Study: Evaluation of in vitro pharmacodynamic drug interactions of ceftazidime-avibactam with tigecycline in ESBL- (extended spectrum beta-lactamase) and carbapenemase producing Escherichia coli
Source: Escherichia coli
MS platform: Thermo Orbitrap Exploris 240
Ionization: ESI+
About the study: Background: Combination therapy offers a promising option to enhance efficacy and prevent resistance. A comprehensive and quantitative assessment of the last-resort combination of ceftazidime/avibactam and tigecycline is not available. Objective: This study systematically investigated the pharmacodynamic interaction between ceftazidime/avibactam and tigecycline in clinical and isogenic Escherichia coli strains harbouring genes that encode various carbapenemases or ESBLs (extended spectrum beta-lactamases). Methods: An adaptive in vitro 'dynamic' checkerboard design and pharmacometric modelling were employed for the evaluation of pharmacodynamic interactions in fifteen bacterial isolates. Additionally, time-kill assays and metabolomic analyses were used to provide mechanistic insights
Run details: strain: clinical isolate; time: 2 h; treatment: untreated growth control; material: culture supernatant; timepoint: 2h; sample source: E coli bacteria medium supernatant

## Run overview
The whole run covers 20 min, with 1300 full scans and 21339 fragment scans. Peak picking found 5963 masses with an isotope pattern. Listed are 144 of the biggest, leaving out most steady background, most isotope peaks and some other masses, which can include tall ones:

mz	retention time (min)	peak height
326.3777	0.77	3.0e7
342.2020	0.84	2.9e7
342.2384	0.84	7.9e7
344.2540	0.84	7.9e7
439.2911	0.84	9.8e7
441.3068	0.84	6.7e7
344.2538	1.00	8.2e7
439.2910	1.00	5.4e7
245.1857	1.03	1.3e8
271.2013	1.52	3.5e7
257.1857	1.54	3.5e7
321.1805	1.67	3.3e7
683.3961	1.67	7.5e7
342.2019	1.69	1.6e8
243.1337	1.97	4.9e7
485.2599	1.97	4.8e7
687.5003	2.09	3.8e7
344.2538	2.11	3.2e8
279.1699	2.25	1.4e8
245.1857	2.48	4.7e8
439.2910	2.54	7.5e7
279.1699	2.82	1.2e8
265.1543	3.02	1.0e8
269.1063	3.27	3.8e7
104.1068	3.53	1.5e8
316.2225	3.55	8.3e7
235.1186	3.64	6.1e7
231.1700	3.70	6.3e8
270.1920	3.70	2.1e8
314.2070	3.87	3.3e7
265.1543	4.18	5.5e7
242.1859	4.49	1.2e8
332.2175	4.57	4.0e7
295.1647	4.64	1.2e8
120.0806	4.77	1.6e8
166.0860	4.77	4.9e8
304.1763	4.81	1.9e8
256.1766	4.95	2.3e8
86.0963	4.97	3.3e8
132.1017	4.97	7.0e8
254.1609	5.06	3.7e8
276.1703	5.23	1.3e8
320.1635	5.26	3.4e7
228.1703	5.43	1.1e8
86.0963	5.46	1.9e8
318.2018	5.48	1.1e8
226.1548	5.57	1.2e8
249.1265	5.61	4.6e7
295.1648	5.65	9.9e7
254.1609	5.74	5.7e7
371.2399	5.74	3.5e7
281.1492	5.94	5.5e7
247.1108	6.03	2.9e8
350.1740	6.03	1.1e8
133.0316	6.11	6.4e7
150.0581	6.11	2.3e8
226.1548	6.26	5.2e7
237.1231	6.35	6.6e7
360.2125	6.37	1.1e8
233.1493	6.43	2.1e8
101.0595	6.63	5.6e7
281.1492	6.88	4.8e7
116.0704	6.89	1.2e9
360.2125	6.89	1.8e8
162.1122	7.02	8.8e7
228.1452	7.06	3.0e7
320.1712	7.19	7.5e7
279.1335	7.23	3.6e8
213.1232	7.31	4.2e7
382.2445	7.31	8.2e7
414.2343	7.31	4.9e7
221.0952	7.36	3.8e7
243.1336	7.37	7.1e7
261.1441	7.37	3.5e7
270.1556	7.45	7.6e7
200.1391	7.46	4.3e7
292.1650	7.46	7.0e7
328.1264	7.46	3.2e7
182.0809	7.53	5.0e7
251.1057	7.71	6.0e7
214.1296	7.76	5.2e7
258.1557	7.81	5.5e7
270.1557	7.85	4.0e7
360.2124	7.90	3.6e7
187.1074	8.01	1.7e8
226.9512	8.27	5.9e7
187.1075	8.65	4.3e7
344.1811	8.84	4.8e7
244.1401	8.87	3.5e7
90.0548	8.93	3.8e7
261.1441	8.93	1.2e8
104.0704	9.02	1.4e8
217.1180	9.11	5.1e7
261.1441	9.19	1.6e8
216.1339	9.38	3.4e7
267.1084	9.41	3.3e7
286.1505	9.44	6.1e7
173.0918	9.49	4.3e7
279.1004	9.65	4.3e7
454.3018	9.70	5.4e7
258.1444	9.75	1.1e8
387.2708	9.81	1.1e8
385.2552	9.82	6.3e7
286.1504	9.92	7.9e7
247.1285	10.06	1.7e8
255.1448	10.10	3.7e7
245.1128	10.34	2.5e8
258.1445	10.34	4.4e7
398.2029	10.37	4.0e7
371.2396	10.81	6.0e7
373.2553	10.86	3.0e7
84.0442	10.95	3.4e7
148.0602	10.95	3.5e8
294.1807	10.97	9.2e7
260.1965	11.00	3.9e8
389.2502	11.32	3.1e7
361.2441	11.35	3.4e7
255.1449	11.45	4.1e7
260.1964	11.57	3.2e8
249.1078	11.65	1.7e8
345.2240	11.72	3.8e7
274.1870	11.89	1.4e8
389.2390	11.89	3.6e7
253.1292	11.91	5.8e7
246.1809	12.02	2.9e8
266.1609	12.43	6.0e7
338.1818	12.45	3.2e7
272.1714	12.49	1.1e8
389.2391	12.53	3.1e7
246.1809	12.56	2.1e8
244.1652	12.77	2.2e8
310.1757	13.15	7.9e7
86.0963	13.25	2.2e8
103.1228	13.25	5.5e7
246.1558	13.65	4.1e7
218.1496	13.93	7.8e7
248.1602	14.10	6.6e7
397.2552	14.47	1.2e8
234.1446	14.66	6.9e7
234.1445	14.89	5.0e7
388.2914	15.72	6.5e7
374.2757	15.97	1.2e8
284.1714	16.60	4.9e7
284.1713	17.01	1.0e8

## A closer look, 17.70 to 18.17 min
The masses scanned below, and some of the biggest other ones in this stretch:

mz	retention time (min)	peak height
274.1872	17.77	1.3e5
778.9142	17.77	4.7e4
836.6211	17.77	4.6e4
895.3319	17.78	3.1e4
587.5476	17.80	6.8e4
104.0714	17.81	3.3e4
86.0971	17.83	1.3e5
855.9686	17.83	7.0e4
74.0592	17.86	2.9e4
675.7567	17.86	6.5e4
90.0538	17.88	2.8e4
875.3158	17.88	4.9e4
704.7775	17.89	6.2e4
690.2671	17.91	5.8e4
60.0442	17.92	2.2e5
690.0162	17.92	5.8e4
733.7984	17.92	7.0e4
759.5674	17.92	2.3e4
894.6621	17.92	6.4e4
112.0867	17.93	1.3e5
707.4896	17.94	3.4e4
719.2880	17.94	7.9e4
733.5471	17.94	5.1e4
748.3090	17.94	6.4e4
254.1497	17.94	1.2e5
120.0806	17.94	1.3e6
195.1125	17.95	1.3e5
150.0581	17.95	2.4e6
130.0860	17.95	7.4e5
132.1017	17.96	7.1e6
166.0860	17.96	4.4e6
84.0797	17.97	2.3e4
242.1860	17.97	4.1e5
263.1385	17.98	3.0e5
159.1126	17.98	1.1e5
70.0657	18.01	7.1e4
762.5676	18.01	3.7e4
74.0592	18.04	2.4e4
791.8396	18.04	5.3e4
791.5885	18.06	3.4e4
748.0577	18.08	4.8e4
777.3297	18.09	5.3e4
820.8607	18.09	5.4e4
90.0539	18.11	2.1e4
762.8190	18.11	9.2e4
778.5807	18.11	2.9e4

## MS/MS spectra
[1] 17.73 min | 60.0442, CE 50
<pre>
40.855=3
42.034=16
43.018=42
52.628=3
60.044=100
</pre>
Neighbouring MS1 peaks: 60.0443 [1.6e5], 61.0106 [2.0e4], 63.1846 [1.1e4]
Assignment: [M+H]+ of C2H5NO, probably Acetamide, CC(N)=O. Estimated probability 0.81. Likely class: Carboximidic acids and derivatives.
Candidates for C2H5NO [M+H]+, with the chance of each: Acetamide, CC(N)=O, p=0.81; not listed, p=0.19
Assigned peaks: m/z 60.044 C2H6NO+ (precursor); m/z 43.018 C2H3O+ (NH3 lost); m/z 42.034 C2H4N+ (H2O lost)

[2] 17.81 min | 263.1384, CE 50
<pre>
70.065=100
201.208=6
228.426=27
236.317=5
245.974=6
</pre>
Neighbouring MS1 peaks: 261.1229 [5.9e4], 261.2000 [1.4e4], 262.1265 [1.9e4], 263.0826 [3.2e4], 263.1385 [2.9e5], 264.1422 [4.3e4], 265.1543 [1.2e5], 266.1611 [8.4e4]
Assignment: Ion C14H19N2O3+, likely [M+H]+ of C14H18N2O3; structure open. This scan alone may not settle the call. Estimated probability 0.91.
Candidates for C14H18N2O3 [M+H]+, with the chance of each: Prolylyphenylalanine, O=C(O)C(Cc1ccccc1)NC(=O)C1CCCN1, p=0.29; not listed, p=0.71
Assigned peaks: m/z 70.065 C4H8N+ (C10H11NO3 lost)

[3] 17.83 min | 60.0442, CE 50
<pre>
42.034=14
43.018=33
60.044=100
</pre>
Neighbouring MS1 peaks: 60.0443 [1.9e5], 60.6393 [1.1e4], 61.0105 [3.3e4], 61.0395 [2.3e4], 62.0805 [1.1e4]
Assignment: [M+H]+ of C2H5NO, probably Acetamide, CC(N)=O. Estimated probability 0.81. Likely class: Carboximidic acids and derivatives.
Candidates for C2H5NO [M+H]+, with the chance of each: Acetamide, CC(N)=O, p=0.81; not listed, p=0.19
Assigned peaks: m/z 60.044 C2H6NO+ (precursor); m/z 43.018 C2H3O+ (NH3 lost); m/z 42.034 C2H4N+ (H2O lost)

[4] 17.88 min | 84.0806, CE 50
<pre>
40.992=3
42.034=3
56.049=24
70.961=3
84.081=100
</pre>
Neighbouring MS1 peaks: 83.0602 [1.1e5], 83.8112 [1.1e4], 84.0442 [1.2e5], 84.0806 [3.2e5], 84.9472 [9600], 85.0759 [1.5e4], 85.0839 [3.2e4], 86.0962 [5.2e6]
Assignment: Ion C5H10N+, likely [M+H]+ of C5H9N; structure open. Estimated probability 0.83.
Candidates for C5H9N [M+H]+, with the chance of each: 2-Methylbutyronitrile, CCC(C)C#N, p=0.32; not listed, p=0.68
Assigned peaks: m/z 84.081 C5H10N+ (precursor); m/z 56.049 C3H6N+ (C2H4 lost); m/z 42.034 C2H4N+ (C3H6 lost)

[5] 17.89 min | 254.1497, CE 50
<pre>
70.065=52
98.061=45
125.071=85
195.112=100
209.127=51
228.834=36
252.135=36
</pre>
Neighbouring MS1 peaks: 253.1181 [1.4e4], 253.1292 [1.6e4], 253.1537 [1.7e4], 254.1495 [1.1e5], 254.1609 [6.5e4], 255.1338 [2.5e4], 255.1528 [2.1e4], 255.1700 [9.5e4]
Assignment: Best ion formula, uncertain: C12H20N3O3+. Estimated probability 0.70.
Assigned peaks: m/z 195.112 C10H15N2O2+ (C2H5NO lost); m/z 125.071 C6H9N2O+ (C6H11NO2 lost); m/z 98.061 C5H8NO+ (C7H12N2O2 lost); m/z 70.065 C4H8N+ (C8H12N2O3 lost)

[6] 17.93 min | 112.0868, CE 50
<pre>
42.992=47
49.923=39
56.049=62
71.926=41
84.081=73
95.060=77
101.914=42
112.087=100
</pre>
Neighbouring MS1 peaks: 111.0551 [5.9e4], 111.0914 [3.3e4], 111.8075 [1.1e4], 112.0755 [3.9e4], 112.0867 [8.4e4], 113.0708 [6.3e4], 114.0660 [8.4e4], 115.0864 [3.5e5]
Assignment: Ion C5H10N3+, likely [M+H]+ of C5H9N3; structure open.

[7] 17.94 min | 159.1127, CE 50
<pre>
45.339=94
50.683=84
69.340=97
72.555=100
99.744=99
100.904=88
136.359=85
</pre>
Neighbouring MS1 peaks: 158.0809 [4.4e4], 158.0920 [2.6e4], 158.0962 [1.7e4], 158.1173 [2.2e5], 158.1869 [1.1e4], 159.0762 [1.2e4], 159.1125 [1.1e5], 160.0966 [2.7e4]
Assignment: Ion formula C7H15N2O2+; adduct and structure open. This scan alone may not settle the call. Much of the strong signal is not assigned to this ion.

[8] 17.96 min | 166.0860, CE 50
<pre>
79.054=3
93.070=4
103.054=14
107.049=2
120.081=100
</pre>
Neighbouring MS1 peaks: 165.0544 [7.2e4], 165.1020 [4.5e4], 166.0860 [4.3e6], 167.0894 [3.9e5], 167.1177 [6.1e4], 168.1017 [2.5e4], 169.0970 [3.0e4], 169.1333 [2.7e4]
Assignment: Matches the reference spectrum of Phenylalanine. Formula C9H11NO2, ion [M+H]+, structure NC(Cc1ccccc1)C(=O)O. (Organic acids and derivatives > Carboxylic acids and derivatives).
Assigned peaks: m/z 120.081 C8H10N+ (CH2O2 lost); m/z 107.049 C7H7O+ (C2H5NO lost); m/z 103.054 C8H7+ (CH5NO2 lost); m/z 93.070 C7H9+ (C2H3NO2 lost); m/z 79.054 C6H7+ (C3H5NO2 lost)

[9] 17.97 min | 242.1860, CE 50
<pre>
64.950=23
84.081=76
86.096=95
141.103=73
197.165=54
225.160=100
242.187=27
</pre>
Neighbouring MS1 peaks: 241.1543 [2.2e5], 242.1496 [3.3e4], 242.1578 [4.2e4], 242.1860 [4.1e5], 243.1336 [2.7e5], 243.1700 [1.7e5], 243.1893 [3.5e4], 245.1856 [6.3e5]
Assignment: Ion C12H24N3O2+, likely [M+H]+ of C12H23N3O2; structure open. Estimated probability 0.72.
Candidates for C12H23N3O2 [M+H]+, with the chance of each: 3-(4-aminobutyl)-6-(2-methylpropyl)piperazine-2,5-dione, CC(C)CC1NC(=O)C(CCCCN)NC1=O, p=0.34; 3-(4-aminobutyl)-6-[(2S)-butan-2-yl]piperazine-2,5-dione, CCC(C)C1NC(=O)C(CCCCN)NC1=O (in silico), p=0.12; not listed, p=0.54
Assigned peaks: m/z 242.187 C12H24N3O2+ (precursor); m/z 225.160 C12H21N2O2+ (NH3 lost); m/z 197.165 C11H21N2O+ (CH3NO lost); m/z 141.103 C7H13N2O+ (C5H11NO lost); m/z 86.096 C5H12N+ (C7H12N2O2 lost); m/z 84.081 C5H10N+ (C7H14N2O2 lost)

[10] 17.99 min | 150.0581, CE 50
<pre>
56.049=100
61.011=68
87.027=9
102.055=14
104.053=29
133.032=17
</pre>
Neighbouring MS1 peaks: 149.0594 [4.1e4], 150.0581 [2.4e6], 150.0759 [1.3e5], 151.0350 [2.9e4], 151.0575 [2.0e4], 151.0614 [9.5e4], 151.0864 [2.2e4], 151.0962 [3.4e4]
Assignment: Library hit: Methionine; C5H11NO2S; [M+H]+; CSCCC(N)C(=O)O. Belongs to Carboxylic acids and derivatives.
Assigned peaks: m/z 133.032 C5H9O2S+ (NH3 lost); m/z 104.053 C4H10NS+ (CH2O2 lost); m/z 102.055 C4H8NO2+ (CH4S lost); m/z 61.011 C2H5S+ (C3H7NO2 lost); m/z 56.049 C3H6N+ (C2H6O2S lost)

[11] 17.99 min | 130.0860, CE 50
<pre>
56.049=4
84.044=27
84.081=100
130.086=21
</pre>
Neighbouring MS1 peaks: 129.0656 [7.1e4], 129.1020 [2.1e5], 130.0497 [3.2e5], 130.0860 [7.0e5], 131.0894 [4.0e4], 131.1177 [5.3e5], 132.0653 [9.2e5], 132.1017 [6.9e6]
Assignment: Ion C6H12NO2+, likely [M+H]+ of C6H11NO2; structure open. Estimated probability 0.99. Likely class: Carboxylic acids and derivatives.
Candidates for C6H11NO2 [M+H]+, with the chance of each: Pipecolic acid, O=C(O)C1CCCCN1, p=0.35; not listed, p=0.65
Assigned peaks: m/z 130.086 C6H12NO2+ (precursor); m/z 84.081 C5H10N+ (CH2O2 lost); m/z 84.044 C4H6NO+ (C2H6O lost)

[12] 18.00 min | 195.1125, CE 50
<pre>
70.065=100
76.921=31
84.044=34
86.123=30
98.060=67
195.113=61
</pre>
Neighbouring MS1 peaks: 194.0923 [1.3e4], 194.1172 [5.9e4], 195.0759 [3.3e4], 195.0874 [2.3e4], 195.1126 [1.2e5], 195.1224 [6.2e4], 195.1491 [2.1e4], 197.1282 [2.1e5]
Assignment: Ion formula C10H15N2O2+; adduct and structure open. Estimated probability 0.99. Likely class: Carboxylic acids and derivatives.
Assigned peaks: m/z 195.113 C10H15N2O2+ (precursor); m/z 98.060 C5H8NO+ (C5H7NO lost); m/z 84.044 C4H6NO+ (C6H9NO lost); m/z 70.065 C4H8N+ (C6H7NO2 lost)

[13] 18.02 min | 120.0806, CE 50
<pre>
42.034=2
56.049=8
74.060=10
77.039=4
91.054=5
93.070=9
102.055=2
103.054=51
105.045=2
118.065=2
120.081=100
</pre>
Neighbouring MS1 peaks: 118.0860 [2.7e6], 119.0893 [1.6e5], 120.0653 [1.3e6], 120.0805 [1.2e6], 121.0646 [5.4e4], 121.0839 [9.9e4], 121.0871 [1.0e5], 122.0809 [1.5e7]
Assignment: Ion formula C8H10N+; adduct and structure open. Possibly formed in the source. Estimated probability 1.00.
Assigned peaks: m/z 120.081 C8H10N+ (precursor); m/z 103.054 C8H7+ (NH3 lost); m/z 93.070 C7H9+ (HCN lost); m/z 91.054 C7H7+ (CH3N lost); m/z 77.039 C6H5+ (C2H5N lost); m/z 56.049 C3H6N+ (C5H4 lost)

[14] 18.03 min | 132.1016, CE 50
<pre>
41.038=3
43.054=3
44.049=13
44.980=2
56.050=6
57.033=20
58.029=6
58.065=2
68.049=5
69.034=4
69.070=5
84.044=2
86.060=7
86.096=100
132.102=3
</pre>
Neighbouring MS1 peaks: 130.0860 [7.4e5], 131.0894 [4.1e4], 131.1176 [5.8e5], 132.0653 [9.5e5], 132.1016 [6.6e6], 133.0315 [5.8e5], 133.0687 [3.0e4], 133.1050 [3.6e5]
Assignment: Level 3: C6H13NO2 | [M+H]+ | Leucine or isomer | C(C(C)C)C(N)C(=O)O The isomer Norleucine (CCCCC(N)C(=O)O) fits about as well. Compound class: Carboxylic acids and derivatives.
Assigned peaks: m/z 132.102 C6H14NO2+ (precursor); m/z 86.096 C5H12N+ (CH2O2 lost); m/z 69.070 C5H9+ (CH5NO2 lost); m/z 44.049 C2H6N+ (C4H8O2 lost); m/z 43.054 C3H7+ (C3H7NO2 lost); m/z 41.038 C3H5+ (C3H9NO2 lost)

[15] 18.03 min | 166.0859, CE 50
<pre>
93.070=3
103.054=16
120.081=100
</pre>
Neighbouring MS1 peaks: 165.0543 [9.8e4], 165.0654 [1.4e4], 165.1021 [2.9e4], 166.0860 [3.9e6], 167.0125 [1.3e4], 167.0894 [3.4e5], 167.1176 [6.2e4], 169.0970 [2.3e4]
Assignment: C9H11NO2, seen as [M+H]+; assigned to Phenylalanine, NC(Cc1ccccc1)C(=O)O. Estimated probability 0.95. Likely class: Carboxylic acids and derivatives.
Candidates for C9H11NO2 [M+H]+, with the chance of each: Phenylalanine, NC(Cc1ccccc1)C(=O)O, p=0.95; not listed, p=0.05
Assigned peaks: m/z 120.081 C8H10N+ phenylalanine immonium; m/z 103.054 C8H7+ (CH5NO2 lost)

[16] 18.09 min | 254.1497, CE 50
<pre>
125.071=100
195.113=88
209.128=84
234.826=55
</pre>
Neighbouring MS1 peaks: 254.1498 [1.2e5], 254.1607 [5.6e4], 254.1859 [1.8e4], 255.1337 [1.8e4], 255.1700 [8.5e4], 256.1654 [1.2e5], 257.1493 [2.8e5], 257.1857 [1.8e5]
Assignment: Ion formula C12H20N3O3+; adduct and structure open. Estimated probability 0.90. Likely class: Carboxylic acids and derivatives. This scan alone may not settle the call.
Assigned peaks: m/z 209.128 C11H17N2O2+ (CH3NO lost); m/z 195.113 C10H15N2O2+ (C2H5NO lost); m/z 125.071 C6H9N2O+ (C6H11NO2 lost)

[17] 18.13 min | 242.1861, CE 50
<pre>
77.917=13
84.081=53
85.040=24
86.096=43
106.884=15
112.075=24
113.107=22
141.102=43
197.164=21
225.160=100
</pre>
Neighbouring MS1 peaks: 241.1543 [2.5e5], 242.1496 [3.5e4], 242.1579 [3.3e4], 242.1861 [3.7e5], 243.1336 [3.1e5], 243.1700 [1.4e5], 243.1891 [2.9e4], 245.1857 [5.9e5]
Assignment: Ion C12H24N3O2+, likely [M+H]+ of C12H23N3O2; structure open. Estimated probability 0.74.
Candidates for C12H23N3O2 [M+H]+, with the chance of each: 3-(4-aminobutyl)-6-(2-methylpropyl)piperazine-2,5-dione, CC(C)CC1NC(=O)C(CCCCN)NC1=O, p=0.34; 3-(4-aminobutyl)-6-[(2S)-butan-2-yl]piperazine-2,5-dione, CCC(C)C1NC(=O)C(CCCCN)NC1=O (in silico), p=0.12; not listed, p=0.54
Assigned peaks: m/z 225.160 C12H21N2O2+ (NH3 lost); m/z 197.164 C11H21N2O+ (CH3NO lost); m/z 141.102 C7H13N2O+ (C5H11NO lost); m/z 113.107 C6H13N2+ (C6H11NO2 lost); m/z 112.075 C6H10NO+ (C6H14N2O lost); m/z 86.096 C5H12N+ (C7H12N2O2 lost); m/z 85.040 C3H5N2O+ (C9H19NO lost); m/z 84.081 C5H10N+ (C7H14N2O2 lost)

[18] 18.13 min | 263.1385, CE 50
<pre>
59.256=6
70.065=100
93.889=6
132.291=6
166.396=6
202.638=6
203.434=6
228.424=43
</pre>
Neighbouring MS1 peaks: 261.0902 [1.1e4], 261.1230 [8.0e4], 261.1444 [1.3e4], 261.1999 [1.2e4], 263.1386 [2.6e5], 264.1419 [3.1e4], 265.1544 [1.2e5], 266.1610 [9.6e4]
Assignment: Ion C14H19N2O3+, likely [M+H]+ of C14H18N2O3; structure open. This scan alone may not settle the call. Estimated probability 0.91.
Candidates for C14H18N2O3 [M+H]+, with the chance of each: Prolylyphenylalanine, O=C(O)C(Cc1ccccc1)NC(=O)C1CCCN1, p=0.29; not listed, p=0.71
Assigned peaks: m/z 70.065 C4H8N+ (C10H11NO3 lost)

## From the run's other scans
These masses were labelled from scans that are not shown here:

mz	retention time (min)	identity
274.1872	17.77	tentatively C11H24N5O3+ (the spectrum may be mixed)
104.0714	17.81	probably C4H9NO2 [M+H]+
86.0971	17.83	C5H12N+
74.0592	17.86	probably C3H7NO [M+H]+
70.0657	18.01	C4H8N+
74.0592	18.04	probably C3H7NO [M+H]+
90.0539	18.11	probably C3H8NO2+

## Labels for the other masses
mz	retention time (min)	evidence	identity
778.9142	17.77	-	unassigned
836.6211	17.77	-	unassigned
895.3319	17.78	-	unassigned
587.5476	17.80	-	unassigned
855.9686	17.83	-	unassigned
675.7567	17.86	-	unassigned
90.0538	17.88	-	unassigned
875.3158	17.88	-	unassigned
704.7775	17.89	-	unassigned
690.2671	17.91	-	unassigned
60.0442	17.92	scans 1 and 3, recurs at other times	likely Acetamide, C2H5NO [M+H]+ (perhaps background, or a peak's tail)
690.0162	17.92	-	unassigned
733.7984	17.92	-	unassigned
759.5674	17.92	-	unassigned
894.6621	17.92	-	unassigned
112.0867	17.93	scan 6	probably C5H9N3 [M+H]+
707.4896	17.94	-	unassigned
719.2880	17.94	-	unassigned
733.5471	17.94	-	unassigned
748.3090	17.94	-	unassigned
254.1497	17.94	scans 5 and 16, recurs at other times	tentatively C12H20N3O3+ (perhaps background, or a peak's tail)
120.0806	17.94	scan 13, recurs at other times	C8H10N+ (perhaps background, or a peak's tail)
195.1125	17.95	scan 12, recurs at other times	C10H15N2O2+ (perhaps background, or a peak's tail)
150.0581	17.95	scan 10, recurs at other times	putatively Methionine, C5H11NO2S [M+H]+ (perhaps background, or a peak's tail)
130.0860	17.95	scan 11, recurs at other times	probably C6H11NO2 [M+H]+ (perhaps background, or a peak's tail)
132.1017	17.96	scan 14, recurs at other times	tentatively Leucine or an isomer, C6H13NO2 [M+H]+ (perhaps background, or a peak's tail)
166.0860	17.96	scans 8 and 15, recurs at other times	putatively Phenylalanine, C9H11NO2 [M+H]+ (perhaps background, or a peak's tail)
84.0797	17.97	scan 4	probably C5H9N [M+H]+
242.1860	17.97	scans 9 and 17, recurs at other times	probably C12H23N3O2 [M+H]+ (perhaps background, or a peak's tail)
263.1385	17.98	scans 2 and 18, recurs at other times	probably C14H18N2O3 [M+H]+ (perhaps background, or a peak's tail)
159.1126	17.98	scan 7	probably C7H15N2O2+ (the spectrum may be mixed)
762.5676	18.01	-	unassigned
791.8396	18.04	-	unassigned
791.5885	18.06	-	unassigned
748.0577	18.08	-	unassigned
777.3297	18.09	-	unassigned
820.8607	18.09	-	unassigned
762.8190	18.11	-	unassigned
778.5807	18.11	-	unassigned